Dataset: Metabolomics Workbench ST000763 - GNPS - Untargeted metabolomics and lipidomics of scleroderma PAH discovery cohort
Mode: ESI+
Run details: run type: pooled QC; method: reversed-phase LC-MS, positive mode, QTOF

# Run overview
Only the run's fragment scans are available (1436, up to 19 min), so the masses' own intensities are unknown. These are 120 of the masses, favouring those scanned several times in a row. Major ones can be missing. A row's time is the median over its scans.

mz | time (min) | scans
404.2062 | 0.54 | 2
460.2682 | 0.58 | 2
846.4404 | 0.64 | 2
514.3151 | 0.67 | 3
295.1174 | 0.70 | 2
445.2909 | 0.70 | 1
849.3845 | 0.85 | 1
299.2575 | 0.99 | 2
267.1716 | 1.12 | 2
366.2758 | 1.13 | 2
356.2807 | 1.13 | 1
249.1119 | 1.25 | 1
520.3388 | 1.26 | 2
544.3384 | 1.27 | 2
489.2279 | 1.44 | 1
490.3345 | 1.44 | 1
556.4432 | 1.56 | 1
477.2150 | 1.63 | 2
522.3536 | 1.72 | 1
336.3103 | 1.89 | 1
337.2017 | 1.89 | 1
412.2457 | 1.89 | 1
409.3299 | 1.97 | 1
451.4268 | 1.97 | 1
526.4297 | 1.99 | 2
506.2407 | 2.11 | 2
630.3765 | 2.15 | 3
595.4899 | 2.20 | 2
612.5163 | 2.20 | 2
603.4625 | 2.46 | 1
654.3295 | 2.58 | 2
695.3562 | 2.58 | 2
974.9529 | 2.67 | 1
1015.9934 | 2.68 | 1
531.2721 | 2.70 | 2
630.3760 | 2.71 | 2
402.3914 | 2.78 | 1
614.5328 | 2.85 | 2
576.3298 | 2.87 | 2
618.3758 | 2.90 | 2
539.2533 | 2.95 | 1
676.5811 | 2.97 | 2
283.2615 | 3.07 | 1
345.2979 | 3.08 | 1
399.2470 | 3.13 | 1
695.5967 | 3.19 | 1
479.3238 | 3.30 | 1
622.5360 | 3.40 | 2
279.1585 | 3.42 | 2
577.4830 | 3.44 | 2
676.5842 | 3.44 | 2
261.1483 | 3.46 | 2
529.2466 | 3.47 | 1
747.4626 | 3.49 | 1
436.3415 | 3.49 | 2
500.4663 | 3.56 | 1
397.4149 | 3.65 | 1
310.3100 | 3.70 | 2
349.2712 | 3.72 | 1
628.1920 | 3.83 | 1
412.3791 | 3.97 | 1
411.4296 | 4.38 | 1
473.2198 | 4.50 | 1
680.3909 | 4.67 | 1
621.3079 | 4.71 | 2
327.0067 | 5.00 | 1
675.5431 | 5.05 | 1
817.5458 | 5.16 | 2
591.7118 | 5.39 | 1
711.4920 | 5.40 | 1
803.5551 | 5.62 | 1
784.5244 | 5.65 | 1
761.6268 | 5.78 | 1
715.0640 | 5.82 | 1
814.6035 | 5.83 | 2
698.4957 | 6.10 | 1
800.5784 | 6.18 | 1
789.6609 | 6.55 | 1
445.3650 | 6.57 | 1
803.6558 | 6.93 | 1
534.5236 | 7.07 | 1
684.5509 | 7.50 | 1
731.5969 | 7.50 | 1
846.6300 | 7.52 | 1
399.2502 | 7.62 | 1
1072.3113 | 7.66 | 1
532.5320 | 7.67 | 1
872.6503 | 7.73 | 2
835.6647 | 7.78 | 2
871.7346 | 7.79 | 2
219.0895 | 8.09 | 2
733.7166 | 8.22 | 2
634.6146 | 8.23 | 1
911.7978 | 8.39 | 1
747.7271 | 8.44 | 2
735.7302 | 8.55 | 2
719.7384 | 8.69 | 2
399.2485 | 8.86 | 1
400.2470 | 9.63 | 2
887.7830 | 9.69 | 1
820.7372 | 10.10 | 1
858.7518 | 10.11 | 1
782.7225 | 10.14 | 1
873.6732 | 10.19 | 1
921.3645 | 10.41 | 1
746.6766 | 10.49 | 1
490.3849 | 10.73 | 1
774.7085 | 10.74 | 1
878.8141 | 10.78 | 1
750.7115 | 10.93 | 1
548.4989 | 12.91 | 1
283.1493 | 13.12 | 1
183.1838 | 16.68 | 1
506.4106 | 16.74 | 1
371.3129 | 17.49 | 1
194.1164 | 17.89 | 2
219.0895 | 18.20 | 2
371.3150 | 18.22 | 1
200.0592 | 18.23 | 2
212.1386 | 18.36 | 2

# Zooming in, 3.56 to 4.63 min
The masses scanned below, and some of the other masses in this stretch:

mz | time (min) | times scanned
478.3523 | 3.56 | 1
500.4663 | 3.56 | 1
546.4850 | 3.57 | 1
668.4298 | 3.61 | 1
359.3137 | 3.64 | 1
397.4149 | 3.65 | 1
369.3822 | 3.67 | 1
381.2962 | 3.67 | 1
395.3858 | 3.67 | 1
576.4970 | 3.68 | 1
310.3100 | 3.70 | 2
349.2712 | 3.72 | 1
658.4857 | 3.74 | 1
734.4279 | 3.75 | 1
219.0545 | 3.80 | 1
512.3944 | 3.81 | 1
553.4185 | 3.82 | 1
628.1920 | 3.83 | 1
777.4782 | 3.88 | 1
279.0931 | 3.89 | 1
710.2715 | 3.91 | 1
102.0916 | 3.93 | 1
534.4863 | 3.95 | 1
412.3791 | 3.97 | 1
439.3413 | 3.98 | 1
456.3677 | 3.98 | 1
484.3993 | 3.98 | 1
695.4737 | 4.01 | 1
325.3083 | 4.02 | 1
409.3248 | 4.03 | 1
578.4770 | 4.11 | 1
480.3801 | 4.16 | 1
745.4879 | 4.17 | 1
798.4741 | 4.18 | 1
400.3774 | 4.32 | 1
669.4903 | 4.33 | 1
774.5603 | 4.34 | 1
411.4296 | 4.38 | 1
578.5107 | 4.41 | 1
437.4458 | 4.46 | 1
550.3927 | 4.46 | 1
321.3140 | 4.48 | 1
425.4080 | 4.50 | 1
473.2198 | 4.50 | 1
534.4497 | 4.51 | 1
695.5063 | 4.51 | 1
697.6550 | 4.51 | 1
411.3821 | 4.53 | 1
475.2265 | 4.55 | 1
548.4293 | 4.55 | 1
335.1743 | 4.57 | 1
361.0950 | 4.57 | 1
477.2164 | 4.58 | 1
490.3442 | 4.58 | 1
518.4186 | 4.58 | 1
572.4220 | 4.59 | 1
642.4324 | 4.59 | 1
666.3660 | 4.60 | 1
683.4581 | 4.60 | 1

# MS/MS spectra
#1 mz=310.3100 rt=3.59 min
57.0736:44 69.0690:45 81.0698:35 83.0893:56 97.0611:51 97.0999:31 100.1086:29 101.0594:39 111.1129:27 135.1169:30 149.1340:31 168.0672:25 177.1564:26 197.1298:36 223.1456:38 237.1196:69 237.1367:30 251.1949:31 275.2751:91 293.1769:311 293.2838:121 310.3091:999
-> Tentative composition C20H40NO+.

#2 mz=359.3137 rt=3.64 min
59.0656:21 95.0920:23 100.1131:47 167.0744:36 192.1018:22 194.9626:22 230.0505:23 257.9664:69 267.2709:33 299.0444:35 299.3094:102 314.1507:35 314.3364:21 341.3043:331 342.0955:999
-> Tentative composition C21H43O4+. Much of the strong signal is not assigned to this ion.

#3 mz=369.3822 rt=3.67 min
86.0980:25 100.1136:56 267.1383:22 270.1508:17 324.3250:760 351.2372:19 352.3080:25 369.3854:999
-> Likely formula C23H48N2O ([M+H]+, ion C23H49N2O+). A better scan would help confirm this. Confidence 0.76.
Chance of each structure for C23H48N2O [M+H]+:
  Stearamidopropyl dimethylamine, CCCCCCCCCCCCCCCCCC(=O)NCCCN(C)C 0.41
  N-[4-(dimethylamino)butyl]heptadecanamide, CCCCCCCCCCCCCCCCC(=O)NCCCCN(C)C 0.06
  N-[3-(dimethylamino)propyl]-16-methylheptadecanamide, CC(C)CCCCCCCCCCCCCCC(=O)NCCCN(C)C 0.05
  something else 0.48
Fragment ions:
  324.3250 C21H42NO+ (loss of C2H7N)
  369.3854 C23H49N2O+ (precursor)

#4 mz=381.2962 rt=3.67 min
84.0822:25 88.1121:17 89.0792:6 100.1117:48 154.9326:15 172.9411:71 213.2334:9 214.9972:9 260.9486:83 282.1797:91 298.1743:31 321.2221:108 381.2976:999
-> Low-mass fragments fit 100.1117 C6H14N+, 88.1121 C5H14N+.

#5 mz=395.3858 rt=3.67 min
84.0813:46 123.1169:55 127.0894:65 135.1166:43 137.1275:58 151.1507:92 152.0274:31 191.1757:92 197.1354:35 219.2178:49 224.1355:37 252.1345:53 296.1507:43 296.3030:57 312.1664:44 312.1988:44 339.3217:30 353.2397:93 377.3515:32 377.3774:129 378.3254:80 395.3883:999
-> Mass differences fit H2O to 377.3774. Low-mass fragments fit 135.1166 C10H15+, 123.1169 C9H15+, 84.0813 C5H10N+. Possible markers: 84.0813 (lysine or pipecolate immonium).

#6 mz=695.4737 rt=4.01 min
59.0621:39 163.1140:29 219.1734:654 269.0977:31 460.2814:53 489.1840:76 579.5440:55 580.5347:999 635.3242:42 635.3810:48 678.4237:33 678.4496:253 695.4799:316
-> Formula C40H68N2O5 ([M+K]+), rings plus double bonds: 8. No structure assigned.
Fragment ions:
  219.1734 C15H23O+
  460.2814 C25H43KNO4+
  678.4496 C40H65KNO5+ (loss of NH3)
  695.4799 C40H68KN2O5+ (precursor)

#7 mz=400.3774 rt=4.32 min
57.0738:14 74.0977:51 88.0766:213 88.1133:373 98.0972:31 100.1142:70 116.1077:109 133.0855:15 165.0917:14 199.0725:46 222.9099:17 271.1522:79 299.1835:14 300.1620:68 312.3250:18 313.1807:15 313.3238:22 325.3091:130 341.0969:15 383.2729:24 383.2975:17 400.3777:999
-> Likely formula C24H49NO3 ([M+H]+, ion C24H50NO3+).

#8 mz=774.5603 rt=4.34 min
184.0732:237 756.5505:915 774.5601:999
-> Probably PC 34:2;O, C42H80NO9P, as [M+H]+. Confidence 0.75.
Fragment ions:
  184.0732 C5H15NO4P+
  756.5505 C42H79NO8P+ (loss of H2O)
  774.5601 C42H81NO9P+ (precursor)

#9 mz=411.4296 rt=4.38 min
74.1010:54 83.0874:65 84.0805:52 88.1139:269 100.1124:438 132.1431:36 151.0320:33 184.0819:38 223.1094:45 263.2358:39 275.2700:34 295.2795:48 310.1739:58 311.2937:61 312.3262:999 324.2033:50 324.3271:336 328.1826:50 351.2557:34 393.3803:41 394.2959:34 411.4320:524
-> Tentative composition C26H55N2O+. A better scan would help confirm this. Confidence 0.71.
Chance of each structure for C26H55N2O [M]+:
  dimethyl-[3-(octadecanoylamino)propyl]-propylazanium, CCCCCCCCCCCCCCCCCC(=O)NCCC[N+](C)(C)CCC 0.07
  diethyl-methyl-[3-(octadecanoylamino)propyl]azanium, CCCCCCCCCCCCCCCCCC(=O)NCCC[N+](C)(CC)CC 0.06
  something else 0.87
Fragment ions:
  84.0805 C5H10N+
  100.1124 C6H14N+
  312.3262 C20H42NO+ (loss of C6H13N)
  324.3271 C21H42NO+ (loss of C5H13N)
  411.4320 C26H55N2O+ (precursor)

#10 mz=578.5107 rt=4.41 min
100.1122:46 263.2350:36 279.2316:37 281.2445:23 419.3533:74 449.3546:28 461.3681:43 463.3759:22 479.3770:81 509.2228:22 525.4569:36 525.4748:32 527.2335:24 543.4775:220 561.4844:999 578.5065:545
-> Mass differences fit NH3 to 561.4844, H2O + NH3 to 543.4775.

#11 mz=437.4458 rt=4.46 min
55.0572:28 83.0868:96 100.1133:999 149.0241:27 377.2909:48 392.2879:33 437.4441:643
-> Tentative composition C28H57N2O+. A better scan would help confirm this.

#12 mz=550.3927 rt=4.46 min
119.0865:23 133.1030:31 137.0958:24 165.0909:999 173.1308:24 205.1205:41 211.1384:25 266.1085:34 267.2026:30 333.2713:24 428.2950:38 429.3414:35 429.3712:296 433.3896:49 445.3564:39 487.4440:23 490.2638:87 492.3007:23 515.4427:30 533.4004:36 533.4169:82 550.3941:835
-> Tentative composition C32H56NO4S+. Confidence 0.87.
Fragment ions:
  165.0909 C10H13O2+
  429.3712 C29H49O2+
  433.3896 C29H53S+
  550.3941 C32H56NO4S+ (precursor)

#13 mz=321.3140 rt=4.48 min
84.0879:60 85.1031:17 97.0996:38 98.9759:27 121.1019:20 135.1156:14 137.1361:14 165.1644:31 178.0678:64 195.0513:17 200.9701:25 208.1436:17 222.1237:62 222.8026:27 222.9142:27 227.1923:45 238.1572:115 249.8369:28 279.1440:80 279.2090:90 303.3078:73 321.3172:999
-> Tentative composition C22H41O+. A better scan would help confirm this.

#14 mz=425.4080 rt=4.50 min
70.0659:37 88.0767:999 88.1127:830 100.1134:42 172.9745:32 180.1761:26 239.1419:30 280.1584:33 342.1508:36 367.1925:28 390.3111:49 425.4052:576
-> Candidate ion formulas, none certain: C26H53N2O2+, score 0.64. Top candidate: [M+H]+ of C26H52N2O2. Under C26H53N2O2+: peaks explained: 88.1127 C5H14N+, 88.0767 C4H10NO+.

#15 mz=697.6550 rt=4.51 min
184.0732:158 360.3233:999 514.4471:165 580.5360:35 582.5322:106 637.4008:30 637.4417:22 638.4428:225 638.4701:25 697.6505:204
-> Tentative composition C44H86N2NaO2+. Confidence 0.89.
Fragment ions:
  360.3233 C22H43NNaO+

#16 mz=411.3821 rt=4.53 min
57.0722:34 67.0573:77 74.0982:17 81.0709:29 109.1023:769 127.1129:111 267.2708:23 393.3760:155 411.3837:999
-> Tentative composition C26H51O3+. A better scan would help confirm this. Confidence 0.78.
Chance of each structure for C26H50O3 [M+H]+:
  4-(oxolan-2-yl)butan-2-yl octadecanoate, CCCCCCCCCCCCCCCCCC(=O)OC(C)CCC1CCCO1 0.09
  octyl (Z,12R)-12-hydroxyoctadec-9-enoate, CCCCCCCCOC(=O)CCCCCCCC=CCC(O)CCCCCC 0.06
  something else 0.85
Fragment ions:
  109.1023 C8H13+
  127.1129 C8H15O+
  411.3837 C26H51O3+ (precursor)

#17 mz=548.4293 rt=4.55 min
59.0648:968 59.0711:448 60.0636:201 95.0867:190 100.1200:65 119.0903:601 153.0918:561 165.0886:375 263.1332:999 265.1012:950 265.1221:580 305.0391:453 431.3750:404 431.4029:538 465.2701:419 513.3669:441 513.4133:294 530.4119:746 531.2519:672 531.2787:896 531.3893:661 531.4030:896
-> The ion is C33H58NO5+. A better scan would help confirm this.

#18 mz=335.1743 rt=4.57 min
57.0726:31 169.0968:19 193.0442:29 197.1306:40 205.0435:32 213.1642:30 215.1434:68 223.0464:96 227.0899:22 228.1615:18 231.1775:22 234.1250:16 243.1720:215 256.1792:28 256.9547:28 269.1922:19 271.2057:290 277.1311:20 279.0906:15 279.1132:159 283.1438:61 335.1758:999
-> Tentative composition C19H28O3P+. Possibly formed in the source.

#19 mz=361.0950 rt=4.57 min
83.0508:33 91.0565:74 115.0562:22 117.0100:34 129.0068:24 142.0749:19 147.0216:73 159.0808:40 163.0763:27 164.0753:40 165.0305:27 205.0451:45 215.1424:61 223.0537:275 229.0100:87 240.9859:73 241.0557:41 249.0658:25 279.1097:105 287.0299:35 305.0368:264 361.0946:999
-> Tentative composition C15H23O6P2+. Possibly formed in the source.

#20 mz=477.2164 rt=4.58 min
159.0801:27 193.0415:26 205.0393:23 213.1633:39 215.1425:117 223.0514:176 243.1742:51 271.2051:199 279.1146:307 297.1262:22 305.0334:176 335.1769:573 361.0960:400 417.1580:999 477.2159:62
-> Candidate ion formulas, none certain: C31H29N2O3+, score 0.10.

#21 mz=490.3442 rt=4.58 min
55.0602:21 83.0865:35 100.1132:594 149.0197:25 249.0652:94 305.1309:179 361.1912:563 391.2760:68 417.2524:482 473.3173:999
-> Tentative composition C29H49NO3P+. Confidence 0.64.
Fragment ions:
  305.1309 C17H22O3P+
  361.1912 C21H30O3P+
  473.3173 C29H46O3P+ (loss of NH3)

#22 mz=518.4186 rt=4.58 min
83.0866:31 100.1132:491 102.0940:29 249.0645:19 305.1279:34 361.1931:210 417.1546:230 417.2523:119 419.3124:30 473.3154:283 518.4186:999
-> Low-mass fragments fit 100.1132 C6H14N+, 83.0866 C6H11+.

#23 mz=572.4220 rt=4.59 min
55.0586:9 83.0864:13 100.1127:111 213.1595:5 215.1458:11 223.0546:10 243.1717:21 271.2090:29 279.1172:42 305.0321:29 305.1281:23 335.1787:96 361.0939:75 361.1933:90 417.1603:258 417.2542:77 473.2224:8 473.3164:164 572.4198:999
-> Low-mass fragments fit 100.1127 C6H14N+, 83.0864 C6H11+.

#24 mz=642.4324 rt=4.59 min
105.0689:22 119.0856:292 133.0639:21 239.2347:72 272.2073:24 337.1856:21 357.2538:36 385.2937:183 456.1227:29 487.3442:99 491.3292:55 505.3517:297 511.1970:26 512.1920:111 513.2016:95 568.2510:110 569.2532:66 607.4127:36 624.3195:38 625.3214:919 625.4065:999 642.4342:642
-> Mass differences fit NH3 to 625.4065. Low-mass fragments fit 119.0856 C9H11+.

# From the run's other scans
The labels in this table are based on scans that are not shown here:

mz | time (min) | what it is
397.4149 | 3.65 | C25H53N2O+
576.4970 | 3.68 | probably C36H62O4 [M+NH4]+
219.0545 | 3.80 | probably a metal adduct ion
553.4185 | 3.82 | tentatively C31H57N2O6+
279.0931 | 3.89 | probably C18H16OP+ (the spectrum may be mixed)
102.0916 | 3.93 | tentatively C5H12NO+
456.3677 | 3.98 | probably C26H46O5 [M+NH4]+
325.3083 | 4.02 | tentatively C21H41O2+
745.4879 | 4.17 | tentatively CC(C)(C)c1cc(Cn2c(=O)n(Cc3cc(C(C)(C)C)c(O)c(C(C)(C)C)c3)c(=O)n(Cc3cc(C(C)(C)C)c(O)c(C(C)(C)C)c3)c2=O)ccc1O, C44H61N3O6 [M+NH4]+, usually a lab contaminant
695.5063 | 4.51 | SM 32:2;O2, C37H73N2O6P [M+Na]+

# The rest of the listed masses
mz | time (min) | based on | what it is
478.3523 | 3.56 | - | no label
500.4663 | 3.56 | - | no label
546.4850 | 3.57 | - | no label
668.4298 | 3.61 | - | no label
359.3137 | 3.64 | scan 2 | tentatively C21H43O4+ (the spectrum may be mixed)
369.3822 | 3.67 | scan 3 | probably C23H48N2O [M+H]+
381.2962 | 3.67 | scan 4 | no label
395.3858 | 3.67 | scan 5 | no label
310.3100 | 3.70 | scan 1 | tentatively C20H40NO+
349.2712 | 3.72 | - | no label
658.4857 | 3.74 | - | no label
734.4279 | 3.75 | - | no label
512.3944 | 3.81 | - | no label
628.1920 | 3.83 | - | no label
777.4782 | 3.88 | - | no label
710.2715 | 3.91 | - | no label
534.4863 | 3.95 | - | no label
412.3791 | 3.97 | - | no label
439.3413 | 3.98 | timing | probably [M+H]+ of the molecule that gives 456.3677 (C26H46O5)
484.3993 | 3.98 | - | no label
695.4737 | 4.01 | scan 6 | probably C40H68N2O5 [M+K]+
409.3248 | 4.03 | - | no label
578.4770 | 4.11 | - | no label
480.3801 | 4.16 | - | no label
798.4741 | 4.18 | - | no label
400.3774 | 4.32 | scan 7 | probably C24H49NO3 [M+H]+
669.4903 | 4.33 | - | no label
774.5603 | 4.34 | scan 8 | likely PC 34:2;O, C42H80NO9P [M+H]+
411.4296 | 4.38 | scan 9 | tentatively C26H55N2O+
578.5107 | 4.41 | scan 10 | no label
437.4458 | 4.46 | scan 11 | tentatively C28H57N2O+
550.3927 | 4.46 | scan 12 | tentatively C32H56NO4S+
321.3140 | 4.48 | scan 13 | tentatively C22H41O+
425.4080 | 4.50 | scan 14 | no label
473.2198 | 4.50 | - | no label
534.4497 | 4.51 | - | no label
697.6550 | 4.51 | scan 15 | tentatively C44H86N2NaO2+
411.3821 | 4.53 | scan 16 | tentatively C26H51O3+
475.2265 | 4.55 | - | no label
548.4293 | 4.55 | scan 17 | probably C33H58NO5+
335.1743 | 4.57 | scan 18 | tentatively C19H28O3P+
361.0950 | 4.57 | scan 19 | tentatively C15H23O6P2+
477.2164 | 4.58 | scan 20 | no label
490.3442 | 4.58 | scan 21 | tentatively C29H49NO3P+
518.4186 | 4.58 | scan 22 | no label
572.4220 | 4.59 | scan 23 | no label
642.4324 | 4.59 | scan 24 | no label
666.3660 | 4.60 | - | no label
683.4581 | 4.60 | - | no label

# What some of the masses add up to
- At 3.98 min, 2 masses probably come from one molecule, C26H46O5: 456.3677 [M+NH4]+ and 439.3413 [M+H]+.